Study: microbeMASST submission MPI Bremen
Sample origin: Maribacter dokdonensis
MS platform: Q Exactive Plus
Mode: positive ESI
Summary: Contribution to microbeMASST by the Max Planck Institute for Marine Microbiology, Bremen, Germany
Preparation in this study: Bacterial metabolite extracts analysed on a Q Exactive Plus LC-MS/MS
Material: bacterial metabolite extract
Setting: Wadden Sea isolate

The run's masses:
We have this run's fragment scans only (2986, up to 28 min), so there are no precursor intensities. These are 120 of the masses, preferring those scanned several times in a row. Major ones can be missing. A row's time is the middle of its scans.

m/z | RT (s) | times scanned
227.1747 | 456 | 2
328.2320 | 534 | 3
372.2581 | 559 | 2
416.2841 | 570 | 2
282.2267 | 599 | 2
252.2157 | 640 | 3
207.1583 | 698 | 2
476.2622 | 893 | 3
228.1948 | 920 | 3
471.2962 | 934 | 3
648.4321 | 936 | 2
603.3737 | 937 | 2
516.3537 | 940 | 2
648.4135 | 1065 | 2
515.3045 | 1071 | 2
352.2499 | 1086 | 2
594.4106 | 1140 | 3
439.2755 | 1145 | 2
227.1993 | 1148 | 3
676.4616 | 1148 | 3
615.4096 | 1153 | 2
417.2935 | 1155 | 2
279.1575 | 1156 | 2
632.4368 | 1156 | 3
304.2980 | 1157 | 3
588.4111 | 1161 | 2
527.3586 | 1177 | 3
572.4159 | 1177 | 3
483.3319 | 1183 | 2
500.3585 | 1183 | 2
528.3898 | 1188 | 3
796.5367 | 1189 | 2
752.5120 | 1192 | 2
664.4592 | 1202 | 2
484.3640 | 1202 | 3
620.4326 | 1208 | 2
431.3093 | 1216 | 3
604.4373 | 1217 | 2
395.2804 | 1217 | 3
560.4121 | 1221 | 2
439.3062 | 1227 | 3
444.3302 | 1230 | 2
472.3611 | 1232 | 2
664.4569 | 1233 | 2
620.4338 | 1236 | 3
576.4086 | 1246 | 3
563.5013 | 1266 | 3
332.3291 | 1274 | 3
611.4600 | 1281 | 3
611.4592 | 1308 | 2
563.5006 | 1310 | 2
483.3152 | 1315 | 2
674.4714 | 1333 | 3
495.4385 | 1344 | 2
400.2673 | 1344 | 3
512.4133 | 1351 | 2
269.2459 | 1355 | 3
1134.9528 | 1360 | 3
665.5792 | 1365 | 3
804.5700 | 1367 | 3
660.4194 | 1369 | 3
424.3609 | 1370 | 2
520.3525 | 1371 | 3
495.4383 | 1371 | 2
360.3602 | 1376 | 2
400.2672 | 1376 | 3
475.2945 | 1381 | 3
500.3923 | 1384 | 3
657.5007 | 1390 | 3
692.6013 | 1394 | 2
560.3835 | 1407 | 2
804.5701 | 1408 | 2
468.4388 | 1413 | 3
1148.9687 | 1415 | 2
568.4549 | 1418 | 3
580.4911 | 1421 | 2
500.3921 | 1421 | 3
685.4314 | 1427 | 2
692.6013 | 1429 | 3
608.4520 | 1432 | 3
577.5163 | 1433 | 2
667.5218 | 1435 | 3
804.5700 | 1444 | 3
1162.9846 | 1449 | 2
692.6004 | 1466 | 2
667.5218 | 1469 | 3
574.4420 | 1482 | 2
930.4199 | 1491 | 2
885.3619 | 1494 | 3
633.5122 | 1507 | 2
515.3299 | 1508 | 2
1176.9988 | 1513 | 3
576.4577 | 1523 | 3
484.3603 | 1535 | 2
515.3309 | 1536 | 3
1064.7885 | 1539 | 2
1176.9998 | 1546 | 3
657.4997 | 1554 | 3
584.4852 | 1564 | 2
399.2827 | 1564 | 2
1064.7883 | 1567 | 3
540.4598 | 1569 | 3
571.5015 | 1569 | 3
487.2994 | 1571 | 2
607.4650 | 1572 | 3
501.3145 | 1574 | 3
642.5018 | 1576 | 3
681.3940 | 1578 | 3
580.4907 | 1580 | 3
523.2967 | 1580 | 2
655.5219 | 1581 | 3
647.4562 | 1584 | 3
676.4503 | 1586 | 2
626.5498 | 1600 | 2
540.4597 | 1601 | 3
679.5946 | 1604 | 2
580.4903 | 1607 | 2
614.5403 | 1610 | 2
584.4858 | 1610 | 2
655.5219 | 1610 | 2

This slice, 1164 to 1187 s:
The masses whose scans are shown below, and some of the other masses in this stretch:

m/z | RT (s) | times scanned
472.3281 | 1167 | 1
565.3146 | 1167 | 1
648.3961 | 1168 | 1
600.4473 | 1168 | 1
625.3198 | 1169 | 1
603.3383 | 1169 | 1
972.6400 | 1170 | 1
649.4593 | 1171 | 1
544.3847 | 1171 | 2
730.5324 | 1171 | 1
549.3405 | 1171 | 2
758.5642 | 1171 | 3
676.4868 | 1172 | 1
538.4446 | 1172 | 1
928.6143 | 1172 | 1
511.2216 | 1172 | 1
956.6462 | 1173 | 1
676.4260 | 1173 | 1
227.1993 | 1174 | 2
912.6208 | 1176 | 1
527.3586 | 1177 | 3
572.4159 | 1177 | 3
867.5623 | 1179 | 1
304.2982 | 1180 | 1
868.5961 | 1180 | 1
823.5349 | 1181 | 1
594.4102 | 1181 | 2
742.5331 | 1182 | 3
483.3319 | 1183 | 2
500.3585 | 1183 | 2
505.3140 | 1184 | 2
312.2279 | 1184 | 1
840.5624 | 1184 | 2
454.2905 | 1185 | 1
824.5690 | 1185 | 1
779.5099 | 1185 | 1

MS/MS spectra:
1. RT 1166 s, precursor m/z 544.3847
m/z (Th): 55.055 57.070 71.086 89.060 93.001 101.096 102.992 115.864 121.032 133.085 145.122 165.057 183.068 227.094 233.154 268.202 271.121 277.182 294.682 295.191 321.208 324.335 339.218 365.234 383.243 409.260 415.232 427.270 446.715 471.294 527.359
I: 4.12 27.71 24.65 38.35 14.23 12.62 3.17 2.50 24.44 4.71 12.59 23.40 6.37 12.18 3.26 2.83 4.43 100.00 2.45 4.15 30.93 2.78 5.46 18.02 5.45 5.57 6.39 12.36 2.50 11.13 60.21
C26H58NO8S+; most likely C26H54O8S as [M+NH4]+. No structure assigned.
Peak assignments:
- 55.055 C4H7+
- 57.070 C4H9+
- 71.086 C5H11+
- 89.060 C4H9O2+
- 93.001 C2H5O2S+
- 101.096 C6H13O+
- 121.032 C4H9O2S+
- 133.085 C6H13O3+
- 145.122 C8H17O2+
- 165.057 C6H13O3S+
- 183.068 C6H15O4S+
- 227.094 C8H19O5S+
- 271.121 C10H23O6S+
- 339.218 C16H35O5S+
- 527.359 C26H55O8S+ (NH3 lost)
Possible structures for C26H54O8S [M+NH4]+ (probability):
- 0.08 CCCCCCCCCCCCS(=O)(=O)OCCOCCOCCOCCOCCOCCCC (in silico)
- 0.07 CCCCCCCCCCS(=O)(=O)CCOCCOCCOCCOCCOCCOCCCC (in silico)
- 0.85 something else

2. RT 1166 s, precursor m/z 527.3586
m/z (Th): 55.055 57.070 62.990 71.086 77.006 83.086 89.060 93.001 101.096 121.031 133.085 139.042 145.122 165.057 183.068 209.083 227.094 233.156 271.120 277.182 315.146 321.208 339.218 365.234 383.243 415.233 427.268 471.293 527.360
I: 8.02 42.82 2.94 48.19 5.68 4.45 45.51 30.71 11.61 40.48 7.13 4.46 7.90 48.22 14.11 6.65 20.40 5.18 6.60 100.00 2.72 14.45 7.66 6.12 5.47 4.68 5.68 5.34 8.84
Best ion formula, uncertain: C26H55O8S+. Another ion of the same compound would help confirm this.
Peak assignments:
- 55.055 C4H7+
- 57.070 C4H9+
- 71.086 C5H11+
- 77.006 C2H5OS+
- 83.086 C6H11+
- 89.060 C4H9O2+
- 93.001 C2H5O2S+
- 101.096 C6H13O+
- 121.031 C4H9O2S+
- 133.085 C6H13O3+
- 139.042 C4H11O3S+
- 145.122 C8H17O2+
- 165.057 C6H13O3S+
- 183.068 C6H15O4S+
- 209.083 C8H17O4S+
- 227.094 C8H19O5S+
- 233.156 C12H25O2S+
- 271.120 C10H23O6S+
- 277.182 C14H29O3S+
- 321.208 C16H33O4S+
- 339.218 C16H35O5S+
- 365.234 C18H37O5S+
- 527.360 C26H55O8S+ precursor

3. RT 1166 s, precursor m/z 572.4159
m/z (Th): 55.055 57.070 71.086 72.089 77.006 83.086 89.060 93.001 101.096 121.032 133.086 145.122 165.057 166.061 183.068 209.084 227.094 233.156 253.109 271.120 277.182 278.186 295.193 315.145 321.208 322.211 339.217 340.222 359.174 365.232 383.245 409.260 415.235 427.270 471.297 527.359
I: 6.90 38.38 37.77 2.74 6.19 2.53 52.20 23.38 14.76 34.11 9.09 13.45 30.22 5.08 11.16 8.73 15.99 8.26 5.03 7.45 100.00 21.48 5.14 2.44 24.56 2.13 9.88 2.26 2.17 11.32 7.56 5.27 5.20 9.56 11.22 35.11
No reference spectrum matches. No confident formula. Fragments with one fitting formula: 145.122 C8H17O2+, 133.086 C6H13O3+, 101.096 C6H13O+, 89.060 C4H9O2+, 71.086 C5H11+, 57.070 C4H9+, 55.055 C4H7+. Commonly read as 89.060 (polyethylene glycol unit), though other structures fit.

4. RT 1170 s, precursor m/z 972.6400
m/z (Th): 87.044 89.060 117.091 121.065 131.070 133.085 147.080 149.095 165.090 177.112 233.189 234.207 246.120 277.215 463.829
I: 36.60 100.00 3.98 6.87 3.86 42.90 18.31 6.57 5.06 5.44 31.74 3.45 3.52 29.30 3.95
Best ion formula, uncertain: C48H94NO18+.
Peak assignments:
- 87.044 C4H7O2+
- 89.060 C4H9O2+
- 121.065 C8H9O+
- 133.085 C6H13O3+
- 147.080 C10H11O+
- 149.095 C10H13O+
- 177.112 C8H17O4+
- 233.189 C16H25O+
- 277.215 C18H29O2+
Possible structures for C48H90O18 [M+NH4]+ (probability):
- 0.41 CC(C)(C)CC(C)(C)c1ccc(OCCOCCOCCOCCOCCOCCOCCOCCOCCOCCOCCOCCOCCOCCOCCOCCOCCO)cc1
- 0.09 CCCCCCCCc1ccc(OCCOCCOCCOCCOCCOCCOCCOCCOCCOCCOCCOCCOCCOCCOCCOCCOCCO)cc1
- 0.50 something else

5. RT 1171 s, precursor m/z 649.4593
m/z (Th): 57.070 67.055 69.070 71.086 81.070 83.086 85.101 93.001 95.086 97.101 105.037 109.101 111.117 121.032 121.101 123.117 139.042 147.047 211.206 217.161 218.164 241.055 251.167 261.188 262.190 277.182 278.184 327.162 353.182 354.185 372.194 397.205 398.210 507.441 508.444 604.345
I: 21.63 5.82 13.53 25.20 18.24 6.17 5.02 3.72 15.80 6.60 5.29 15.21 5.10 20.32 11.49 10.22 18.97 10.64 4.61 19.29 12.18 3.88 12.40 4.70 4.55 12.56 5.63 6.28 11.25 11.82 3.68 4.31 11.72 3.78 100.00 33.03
Composition C34H67NO8P+; not identified further. What was isolated is the M+1 isotope of that ion.

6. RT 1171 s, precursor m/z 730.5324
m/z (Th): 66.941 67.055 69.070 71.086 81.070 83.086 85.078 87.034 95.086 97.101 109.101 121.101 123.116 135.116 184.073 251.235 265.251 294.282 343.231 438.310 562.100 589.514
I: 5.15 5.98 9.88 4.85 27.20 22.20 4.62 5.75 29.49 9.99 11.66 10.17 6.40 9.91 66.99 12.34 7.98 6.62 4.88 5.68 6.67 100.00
Best ion formula, uncertain: C40H77NO8P+. A better scan would help confirm this.
Peak assignments:
- 67.055 C5H7+
- 69.070 C5H9+
- 71.086 C5H11+
- 81.070 C6H9+
- 83.086 C6H11+
- 95.086 C7H11+
- 97.101 C7H13+
- 109.101 C8H13+
- 121.101 C9H13+
- 123.116 C9H15+
- 135.116 C10H15+
- 184.073 C5H15NO4P+
- 265.251 C18H33O+

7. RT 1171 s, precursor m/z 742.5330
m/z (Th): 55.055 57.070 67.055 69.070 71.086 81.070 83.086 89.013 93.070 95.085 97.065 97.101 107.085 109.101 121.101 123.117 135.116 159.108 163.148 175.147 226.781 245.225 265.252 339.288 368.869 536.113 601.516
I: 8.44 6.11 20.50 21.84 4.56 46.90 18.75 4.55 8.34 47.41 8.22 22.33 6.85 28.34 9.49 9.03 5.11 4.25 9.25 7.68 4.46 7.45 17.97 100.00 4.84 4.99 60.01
[M+H]+ of PE 36:3, C41H76NO8P (rule-based lipid annotation).
Peak assignments:
- 55.055 C4H7+
- 57.070 C4H9+
- 67.055 C5H7+
- 69.070 C5H9+
- 71.086 C5H11+
- 81.070 C6H9+
- 83.086 C6H11+
- 93.070 C7H9+
- 95.085 C7H11+
- 97.065 C6H9O+
- 97.101 C7H13+
- 107.085 C8H11+
- 109.101 C8H13+
- 121.101 C9H13+
- 123.117 C9H15+
- 135.116 C10H15+
- 163.148 C12H19+
- 265.252 C18H33O+
- 339.288 C21H39O3+
- 601.516 C39H69O4+

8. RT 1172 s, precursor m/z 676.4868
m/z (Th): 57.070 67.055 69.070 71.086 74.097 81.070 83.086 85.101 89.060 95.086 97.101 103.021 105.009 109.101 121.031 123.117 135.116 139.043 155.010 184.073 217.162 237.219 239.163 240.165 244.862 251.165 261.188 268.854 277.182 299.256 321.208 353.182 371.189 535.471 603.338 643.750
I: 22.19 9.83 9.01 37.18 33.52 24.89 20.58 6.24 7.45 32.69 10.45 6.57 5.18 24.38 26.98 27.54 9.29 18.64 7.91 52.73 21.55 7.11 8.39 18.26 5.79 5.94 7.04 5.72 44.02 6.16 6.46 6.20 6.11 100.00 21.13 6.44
Best ion formula, uncertain: C36H71NO8P+.
Peak assignments:
- 57.070 C4H9+
- 67.055 C5H7+
- 69.070 C5H9+
- 71.086 C5H11+
- 74.097 C4H12N+
- 81.070 C6H9+
- 83.086 C6H11+
- 85.101 C6H13+
- 95.086 C7H11+
- 97.101 C7H13+
- 109.101 C8H13+
- 123.117 C9H15+
- 135.116 C10H15+
- 155.010 C3H8O5P+
- 184.073 C5H15NO4P+
- 239.163 C14H23O3+
- 277.182 C20H23N+•
- 535.471 C34H63O4+

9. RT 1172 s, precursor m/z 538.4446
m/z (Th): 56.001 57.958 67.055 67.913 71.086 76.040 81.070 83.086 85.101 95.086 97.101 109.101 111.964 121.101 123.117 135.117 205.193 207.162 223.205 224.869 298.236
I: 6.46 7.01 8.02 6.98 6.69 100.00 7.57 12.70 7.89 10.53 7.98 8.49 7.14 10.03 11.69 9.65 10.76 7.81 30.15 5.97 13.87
Tentatively CCCCCC=CCCCCCCCC(=O)OC(CCCCCCC)CCCCCCC(=O)NCC(=O)O or a related isomer (C32H59NO5, [M+H]+).
Peak assignments:
- 67.055 C5H7+
- 71.086 C5H11+
- 76.040 C2H6NO2+
- 81.070 C6H9+
- 83.086 C6H11+
- 85.101 C6H13+
- 95.086 C7H11+
- 97.101 C7H13+
- 109.101 C8H13+
- 121.101 C9H13+
- 123.117 C9H15+
- 135.117 C10H15+
- 223.205 C15H27O+

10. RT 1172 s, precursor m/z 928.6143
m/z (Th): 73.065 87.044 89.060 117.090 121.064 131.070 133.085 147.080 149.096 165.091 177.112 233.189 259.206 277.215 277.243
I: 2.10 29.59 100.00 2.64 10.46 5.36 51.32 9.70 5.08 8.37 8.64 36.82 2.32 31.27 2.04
Tentatively CC(C)(C)CC(C)(C)c1ccc(OCCOCCOCCOCCOCCOCCOCCOCCOCCOCCOCCOCCOCCOCCOCCOCCO)cc1 or a related isomer (C46H86O17, [M+NH4]+).
Peak assignments:
- 87.044 C4H7O2+
- 89.060 C4H9O2+
- 121.064 C8H9O+
- 131.070 C6H11O3+
- 133.085 C6H13O3+
- 147.080 C10H11O+
- 149.096 C10H13O+
- 165.091 C10H13O2+
- 177.112 C8H17O4+
- 233.189 C16H25O+
- 277.215 C18H29O2+
Possible structures for C46H86O17 [M+NH4]+ (probability):
- 0.32 CC(C)(C)CC(C)(C)c1ccc(OCCOCCOCCOCCOCCOCCOCCOCCOCCOCCOCCOCCOCCOCCOCCOCCO)cc1
- 0.14 CCCCCCCCc1ccc(OCCOCCOCCOCCOCCOCCOCCOCCOCCOCCOCCOCCOCCOCCOCCOCCO)cc1
- 0.54 something else

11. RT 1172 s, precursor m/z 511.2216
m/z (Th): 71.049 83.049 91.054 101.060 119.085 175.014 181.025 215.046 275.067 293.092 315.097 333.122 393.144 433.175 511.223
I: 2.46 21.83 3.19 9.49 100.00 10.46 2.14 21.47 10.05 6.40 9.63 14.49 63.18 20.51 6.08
Best ion formula, uncertain: C29H36O6P+.
Peak assignments:
- 83.049 C5H7O+
- 101.060 C5H9O2+
- 119.085 C9H11+
- 175.014 C6H8O4P+
- 215.046 C9H12O4P+
- 275.067 C11H16O6P+
- 293.092 C15H18O4P+
- 393.144 C20H26O6P+
- 433.175 C23H30O6P+ (C6H6 lost)
- 511.223 C29H36O6P+ precursor
Possible structures for C29H35O6P [M+H]+ (probability):
- 0.10 CC(C)(c1ccccc1)c1ccc(OP2(=O)OCC(CO)(CO)CO2)c(C(C)(C)c2ccccc2)c1 (in silico)
- 0.90 something else

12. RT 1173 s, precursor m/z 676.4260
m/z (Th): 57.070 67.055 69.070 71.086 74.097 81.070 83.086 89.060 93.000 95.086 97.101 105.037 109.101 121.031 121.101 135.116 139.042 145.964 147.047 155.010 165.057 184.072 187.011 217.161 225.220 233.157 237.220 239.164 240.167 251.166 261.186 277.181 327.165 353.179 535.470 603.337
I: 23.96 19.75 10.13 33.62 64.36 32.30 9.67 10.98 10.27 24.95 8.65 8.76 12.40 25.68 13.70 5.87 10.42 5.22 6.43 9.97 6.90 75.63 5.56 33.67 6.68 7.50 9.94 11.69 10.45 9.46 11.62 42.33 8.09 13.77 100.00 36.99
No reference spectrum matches. No confident formula. Fragments with one fitting formula: 121.101 C9H13+, 109.101 C8H13+, 97.101 C7H13+, 95.086 C7H11+, 89.060 C4H9O2+, 83.086 C6H11+, 81.070 C6H9+, 74.097 C4H12N+, 71.086 C5H11+, 69.070 C5H9+, 67.055 C5H7+.

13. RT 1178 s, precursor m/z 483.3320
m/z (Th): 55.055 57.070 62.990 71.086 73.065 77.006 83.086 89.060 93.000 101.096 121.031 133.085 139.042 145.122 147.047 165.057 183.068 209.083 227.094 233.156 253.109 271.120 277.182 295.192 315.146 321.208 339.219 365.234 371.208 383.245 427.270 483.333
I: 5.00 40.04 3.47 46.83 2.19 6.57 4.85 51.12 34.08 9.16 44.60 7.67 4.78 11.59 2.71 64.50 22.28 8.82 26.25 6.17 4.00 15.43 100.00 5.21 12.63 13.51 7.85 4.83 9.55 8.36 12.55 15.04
Composition C24H51O7S+; not identified further. Another ion of the same compound would help confirm this.
Peak assignments:
- 55.055 C4H7+
- 57.070 C4H9+
- 71.086 C5H11+
- 77.006 C2H5OS+
- 83.086 C6H11+
- 93.000 C2H5O2S+
- 101.096 C6H13O+
- 121.031 C4H9O2S+
- 139.042 C4H11O3S+
- 145.122 C8H17O2+
- 165.057 C6H13O3S+
- 183.068 C6H15O4S+
- 209.083 C8H17O4S+
- 227.094 C8H19O5S+
- 233.156 C12H25O2S+
- 271.120 C10H23O6S+
- 277.182 C14H29O3S+
- 315.146 C12H27O7S+
- 321.208 C16H33O4S+
- 339.219 C16H35O5S+
- 365.234 C18H37O5S+
- 383.245 C18H39O6S+
- 427.270 C20H43O7S+ (C4H8 lost)
- 483.333 C24H51O7S+ precursor

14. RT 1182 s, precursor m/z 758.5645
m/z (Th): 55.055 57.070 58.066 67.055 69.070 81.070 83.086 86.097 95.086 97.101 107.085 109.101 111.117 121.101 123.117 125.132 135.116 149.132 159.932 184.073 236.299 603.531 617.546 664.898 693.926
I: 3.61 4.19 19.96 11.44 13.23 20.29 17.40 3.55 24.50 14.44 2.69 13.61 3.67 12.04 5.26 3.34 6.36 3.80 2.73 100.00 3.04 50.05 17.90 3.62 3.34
Composition C42H81NO8P+; not identified further. Likely class: Glycerophospholipids.
Peak assignments:
- 57.070 C4H9+
- 58.066 C3H8N+
- 67.055 C5H7+
- 69.070 C5H9+
- 81.070 C6H9+
- 83.086 C6H11+
- 95.086 C7H11+
- 97.101 C7H13+
- 109.101 C8H13+
- 121.101 C9H13+
- 123.117 C9H15+
- 135.116 C10H15+
- 184.073 C5H15NO4P+

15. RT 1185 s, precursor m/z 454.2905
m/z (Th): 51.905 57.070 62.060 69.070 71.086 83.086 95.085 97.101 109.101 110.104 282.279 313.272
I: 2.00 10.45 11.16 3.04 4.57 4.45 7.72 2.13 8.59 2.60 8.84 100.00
Fragments are those of a lysophosphatidylethanolamine. Mass fits LPE 16:0, C21H44NO7P, as [M+H]+.
Peak assignments:
- 57.070 C4H9+
- 62.060 C2H8NO+
- 71.086 C5H11+
- 83.086 C6H11+
- 95.085 C7H11+
- 109.101 C8H13+
- 282.279 C18H36NO+
- 313.272 C19H37O3+

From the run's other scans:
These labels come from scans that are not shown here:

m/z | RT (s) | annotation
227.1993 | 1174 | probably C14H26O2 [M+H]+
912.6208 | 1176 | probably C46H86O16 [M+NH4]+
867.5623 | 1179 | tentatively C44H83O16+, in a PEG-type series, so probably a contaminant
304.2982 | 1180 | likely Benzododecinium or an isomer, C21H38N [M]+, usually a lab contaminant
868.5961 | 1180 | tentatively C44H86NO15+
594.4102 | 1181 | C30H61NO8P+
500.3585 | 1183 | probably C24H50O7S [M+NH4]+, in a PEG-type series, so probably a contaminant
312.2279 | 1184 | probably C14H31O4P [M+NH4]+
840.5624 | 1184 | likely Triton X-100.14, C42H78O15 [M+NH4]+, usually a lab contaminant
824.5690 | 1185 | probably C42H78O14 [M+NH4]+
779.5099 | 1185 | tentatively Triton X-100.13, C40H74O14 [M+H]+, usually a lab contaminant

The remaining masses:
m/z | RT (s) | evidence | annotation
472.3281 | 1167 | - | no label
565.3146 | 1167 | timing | probably [M+K]+ of the molecule that gives 544.3847 (C26H54O8S), in a PEG-type series, so probably a contaminant
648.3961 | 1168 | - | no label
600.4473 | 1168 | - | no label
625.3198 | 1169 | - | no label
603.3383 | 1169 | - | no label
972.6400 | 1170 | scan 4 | tentatively C48H94NO18+, in a PEG-type series, so probably a contaminant
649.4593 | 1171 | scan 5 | perhaps an isotope peak of C34H67NO8P+
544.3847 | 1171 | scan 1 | probably C26H54O8S [M+NH4]+, in a PEG-type series, so probably a contaminant
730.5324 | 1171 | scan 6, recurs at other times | tentatively C40H77NO8P+ (perhaps background, or a peak's tail)
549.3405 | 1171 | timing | probably [M+Na]+ of the molecule that gives 544.3847 (C26H54O8S), in a PEG-type series, so probably a contaminant
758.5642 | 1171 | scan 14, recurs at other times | C42H81NO8P+ (perhaps background, or a peak's tail)
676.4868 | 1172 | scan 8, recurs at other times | tentatively C36H71NO8P+ (perhaps background, or a peak's tail)
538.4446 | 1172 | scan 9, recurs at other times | tentatively CCCCCC=CCCCCCCCC(=O)OC(CCCCCCC)CCCCCCC(=O)NCC(=O)O or an isomer, C32H59NO5 [M+H]+ (perhaps background, or a peak's tail)
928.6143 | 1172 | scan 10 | tentatively CC(C)(C)CC(C)(C)c1ccc(OCCOCCOCCOCCOCCOCCOCCOCCOCCOCCOCCOCCOCCOCCOCCOCCO)cc1 or an isomer, C46H86O17 [M+NH4]+, usually a lab contaminant
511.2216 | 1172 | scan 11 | tentatively C29H36O6P+
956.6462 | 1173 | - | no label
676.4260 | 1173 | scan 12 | no label
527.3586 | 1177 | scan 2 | tentatively C26H55O8S+, in a PEG-type series, so probably a contaminant
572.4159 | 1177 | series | likely an ethoxylated polymer, one of a series 44.026 Da apart in neutral mass
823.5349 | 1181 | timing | probably [M+H]+ of the molecule that gives 840.5624 (likely Triton X-100.14), usually a lab contaminant
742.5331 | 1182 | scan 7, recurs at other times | PE 36:3, C41H76NO8P [M+H]+ (perhaps background, or a peak's tail)
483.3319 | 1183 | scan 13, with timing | probably [M+H]+ of the molecule that gives 500.3585 (C24H50O7S), in a PEG-type series, so probably a contaminant
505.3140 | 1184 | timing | probably [M+Na]+ of the molecule that gives 500.3585 (C24H50O7S), in a PEG-type series, so probably a contaminant
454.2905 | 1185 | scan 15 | LPE 16:0, C21H44NO7P [M+H]+

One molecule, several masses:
- At 1171 s, 3 masses probably come from one molecule, C26H54O8S, in a PEG-type series, so probably a contaminant: 544.3847 [M+NH4]+, 549.3405 [M+Na]+ and 565.3146 [M+K]+.
- At 1183 s, 3 masses probably come from one molecule, C24H50O7S, in a PEG-type series, so probably a contaminant: 500.3585 [M+NH4]+, 483.3319 [M+H]+ and 505.3140 [M+Na]+.
- At 1184 s, 2 masses probably come from one molecule, likely Triton X-100.14 (C42H78O15), usually a lab contaminant: 840.5624 [M+NH4]+ and 823.5349 [M+H]+.